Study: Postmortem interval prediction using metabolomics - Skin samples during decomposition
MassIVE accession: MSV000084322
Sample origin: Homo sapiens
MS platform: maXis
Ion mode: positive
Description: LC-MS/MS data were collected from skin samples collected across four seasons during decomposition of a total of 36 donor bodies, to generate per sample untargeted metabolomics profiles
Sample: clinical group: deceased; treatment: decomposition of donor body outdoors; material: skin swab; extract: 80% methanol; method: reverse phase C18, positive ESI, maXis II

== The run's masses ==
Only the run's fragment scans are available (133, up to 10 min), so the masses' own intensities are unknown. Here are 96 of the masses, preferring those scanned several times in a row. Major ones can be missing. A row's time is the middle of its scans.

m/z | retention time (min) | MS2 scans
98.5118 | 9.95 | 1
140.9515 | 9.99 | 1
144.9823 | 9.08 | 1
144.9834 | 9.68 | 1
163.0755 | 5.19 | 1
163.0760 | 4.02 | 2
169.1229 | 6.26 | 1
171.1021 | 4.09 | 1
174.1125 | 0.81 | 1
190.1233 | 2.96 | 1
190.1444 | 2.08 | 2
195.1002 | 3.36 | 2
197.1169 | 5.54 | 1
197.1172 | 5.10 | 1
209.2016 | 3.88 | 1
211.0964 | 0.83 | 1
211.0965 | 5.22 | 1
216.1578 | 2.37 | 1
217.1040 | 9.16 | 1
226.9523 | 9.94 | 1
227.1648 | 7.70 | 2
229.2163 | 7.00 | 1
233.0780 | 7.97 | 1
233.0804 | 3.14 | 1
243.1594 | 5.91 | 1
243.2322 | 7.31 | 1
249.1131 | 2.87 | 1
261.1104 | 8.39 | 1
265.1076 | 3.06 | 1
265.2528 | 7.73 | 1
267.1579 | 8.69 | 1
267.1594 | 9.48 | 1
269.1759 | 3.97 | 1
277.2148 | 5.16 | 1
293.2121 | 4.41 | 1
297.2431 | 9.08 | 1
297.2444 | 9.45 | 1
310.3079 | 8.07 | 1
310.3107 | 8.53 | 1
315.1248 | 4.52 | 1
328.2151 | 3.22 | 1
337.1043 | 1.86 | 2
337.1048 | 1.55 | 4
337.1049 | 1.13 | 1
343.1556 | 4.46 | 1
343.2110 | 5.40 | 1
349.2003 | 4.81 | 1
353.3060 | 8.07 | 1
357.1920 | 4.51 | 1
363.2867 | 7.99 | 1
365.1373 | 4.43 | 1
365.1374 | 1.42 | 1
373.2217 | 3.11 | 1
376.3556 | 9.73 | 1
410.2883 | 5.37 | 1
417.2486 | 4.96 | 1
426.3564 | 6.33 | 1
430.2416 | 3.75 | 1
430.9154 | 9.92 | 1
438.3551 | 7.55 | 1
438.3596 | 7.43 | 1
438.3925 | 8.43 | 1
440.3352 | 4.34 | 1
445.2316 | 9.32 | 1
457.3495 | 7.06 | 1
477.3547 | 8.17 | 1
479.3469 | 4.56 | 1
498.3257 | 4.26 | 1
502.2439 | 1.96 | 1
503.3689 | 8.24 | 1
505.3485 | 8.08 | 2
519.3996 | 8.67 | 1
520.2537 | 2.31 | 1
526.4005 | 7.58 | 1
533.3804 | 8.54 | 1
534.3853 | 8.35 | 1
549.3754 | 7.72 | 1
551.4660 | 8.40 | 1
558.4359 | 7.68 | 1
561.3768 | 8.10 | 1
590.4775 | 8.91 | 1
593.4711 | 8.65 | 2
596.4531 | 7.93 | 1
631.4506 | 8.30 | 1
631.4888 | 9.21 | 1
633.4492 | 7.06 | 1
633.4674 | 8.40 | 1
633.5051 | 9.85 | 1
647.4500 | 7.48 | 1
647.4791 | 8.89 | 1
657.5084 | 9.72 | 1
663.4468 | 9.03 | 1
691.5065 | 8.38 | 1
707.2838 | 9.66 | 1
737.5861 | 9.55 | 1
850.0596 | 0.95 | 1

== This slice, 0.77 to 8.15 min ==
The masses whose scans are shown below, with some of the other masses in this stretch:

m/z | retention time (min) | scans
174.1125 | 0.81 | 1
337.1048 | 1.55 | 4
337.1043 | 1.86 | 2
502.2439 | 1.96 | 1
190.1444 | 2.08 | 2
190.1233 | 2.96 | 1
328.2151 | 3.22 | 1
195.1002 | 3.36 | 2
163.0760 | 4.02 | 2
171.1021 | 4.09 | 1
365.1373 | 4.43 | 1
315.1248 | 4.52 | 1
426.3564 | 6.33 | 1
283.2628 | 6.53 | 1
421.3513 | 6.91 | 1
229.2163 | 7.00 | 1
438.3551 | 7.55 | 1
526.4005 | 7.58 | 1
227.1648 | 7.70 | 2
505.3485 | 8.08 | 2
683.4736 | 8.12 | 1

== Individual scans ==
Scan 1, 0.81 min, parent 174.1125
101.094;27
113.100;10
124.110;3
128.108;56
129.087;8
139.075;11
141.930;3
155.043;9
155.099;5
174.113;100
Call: C8H16NO3+; most likely C8H15NO3 as [M+H]+. No structure assigned.
Peak assignments:
  174.113 = C8H16NO3+ (precursor)
  139.075 = C8H11O2+
  128.108 = C7H14NO+

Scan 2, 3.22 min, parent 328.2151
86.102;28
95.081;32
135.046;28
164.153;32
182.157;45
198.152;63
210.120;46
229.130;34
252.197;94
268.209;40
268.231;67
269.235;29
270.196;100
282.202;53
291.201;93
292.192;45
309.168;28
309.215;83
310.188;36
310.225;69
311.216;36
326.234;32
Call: Neutral losses: C6H10O4 to 182.157. Formula: undetermined. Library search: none.

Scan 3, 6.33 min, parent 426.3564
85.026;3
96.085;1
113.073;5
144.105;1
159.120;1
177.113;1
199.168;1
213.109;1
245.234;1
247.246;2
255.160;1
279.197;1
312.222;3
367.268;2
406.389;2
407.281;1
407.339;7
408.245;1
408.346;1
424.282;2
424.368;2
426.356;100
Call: Neutral losses: H2O to 408.346. Low-mass fragments fit 113.073 C5H9N2O+. Formula: undetermined. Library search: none.

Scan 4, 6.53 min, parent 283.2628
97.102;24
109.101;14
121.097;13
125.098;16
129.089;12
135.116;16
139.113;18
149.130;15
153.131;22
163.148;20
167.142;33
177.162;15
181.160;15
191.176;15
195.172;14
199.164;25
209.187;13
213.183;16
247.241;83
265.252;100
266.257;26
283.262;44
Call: The ion is C18H35O2+.
Peak assignments:
  283.262 = C18H35O2+ (precursor)
  265.252 = C18H33O+
  247.241 = C18H31+
  213.183 = C13H25O2+
  181.160 = C12H21O+
  167.142 = C11H19O+
  139.113 = C9H15O+
  135.116 = C10H15+
  125.098 = C8H13O+
  109.101 = C8H13+
  97.102 = C7H13+

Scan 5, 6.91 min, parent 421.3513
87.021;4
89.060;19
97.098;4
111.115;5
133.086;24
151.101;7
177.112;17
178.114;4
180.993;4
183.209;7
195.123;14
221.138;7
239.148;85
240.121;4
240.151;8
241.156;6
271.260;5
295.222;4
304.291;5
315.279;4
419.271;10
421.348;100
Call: C23H49O6+; most likely C23H48O6 as [M+H]+. No structure assigned. Likely class: Organooxygen compounds.
Candidates for C23H48O6 [M+H]+, with the chance of each:
  0.46 2-[2-[2-[2-(2-tridecoxyethoxy)ethoxy]ethoxy]ethoxy]ethanol, CCCCCCCCCCCCCOCCOCCOCCOCCOCCO
  0.04 CC(C)CC(C)CC(C)CC(C)COCCOCCOCCOCCOCCO
  0.03 CC(C)CC(C)CCCC(C)CCOCCOCCOCCOCCOCCO
  0.47 not listed
Peak assignments:
  421.348 = C23H49O6+ (precursor)
  271.260 = C17H35O2+
  239.148 = C10H23O6+
  195.123 = C8H19O5+
  183.209 = C13H27+

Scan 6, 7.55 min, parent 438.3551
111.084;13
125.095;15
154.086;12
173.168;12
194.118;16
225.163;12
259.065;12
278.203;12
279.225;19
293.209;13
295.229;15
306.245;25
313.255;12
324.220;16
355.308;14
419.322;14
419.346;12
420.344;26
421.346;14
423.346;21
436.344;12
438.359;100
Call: Ion C26H48NO4+; neutral C26H47NO4, RDBE 4; structure open.
Peak assignments:
  438.359 = C26H48NO4+ (precursor)
  420.344 = C26H46NO3+
  324.220 = C18H30NO4+
  306.245 = C19H32NO2+
  295.229 = C18H31O3+
  293.209 = C18H29O3+
  225.163 = C17H21+
  194.118 = C11H16NO2+
  154.086 = C8H12NO2+
  125.095 = C8H13O+

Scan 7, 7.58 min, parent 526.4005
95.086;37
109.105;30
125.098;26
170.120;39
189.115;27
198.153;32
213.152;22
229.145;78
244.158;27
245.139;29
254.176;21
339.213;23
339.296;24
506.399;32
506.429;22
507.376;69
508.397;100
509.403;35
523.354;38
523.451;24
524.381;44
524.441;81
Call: Neutral losses: HF to 506.399. Low-mass fragments fit 125.098 C8H13O+, 95.086 C7H11+. Formula: undetermined. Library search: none.

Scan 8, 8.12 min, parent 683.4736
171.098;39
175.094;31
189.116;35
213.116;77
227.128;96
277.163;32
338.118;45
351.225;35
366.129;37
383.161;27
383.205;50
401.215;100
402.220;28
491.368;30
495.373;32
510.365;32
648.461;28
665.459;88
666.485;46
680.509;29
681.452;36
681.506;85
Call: Tentative formulas, best first: C39H63N4O6+ 0.10. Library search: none.

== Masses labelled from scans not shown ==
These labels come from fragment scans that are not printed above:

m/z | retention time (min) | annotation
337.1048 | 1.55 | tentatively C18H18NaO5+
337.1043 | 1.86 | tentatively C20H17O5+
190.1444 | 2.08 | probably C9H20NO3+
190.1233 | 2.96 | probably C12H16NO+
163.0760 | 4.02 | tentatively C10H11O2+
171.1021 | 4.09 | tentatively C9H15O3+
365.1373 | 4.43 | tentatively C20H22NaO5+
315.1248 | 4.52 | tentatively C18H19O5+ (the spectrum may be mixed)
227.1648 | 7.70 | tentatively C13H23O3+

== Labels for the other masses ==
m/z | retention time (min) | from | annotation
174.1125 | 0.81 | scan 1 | probably C8H15NO3 [M+H]+
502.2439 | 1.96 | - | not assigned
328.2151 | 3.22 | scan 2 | not assigned
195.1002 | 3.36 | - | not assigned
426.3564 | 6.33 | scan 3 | not assigned
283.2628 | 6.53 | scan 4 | C18H35O2+
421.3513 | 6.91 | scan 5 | probably C23H48O6 [M+H]+
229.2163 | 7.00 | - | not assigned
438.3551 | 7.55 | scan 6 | C26H48NO4+
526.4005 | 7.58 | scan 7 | not assigned
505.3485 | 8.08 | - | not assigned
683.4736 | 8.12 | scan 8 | not assigned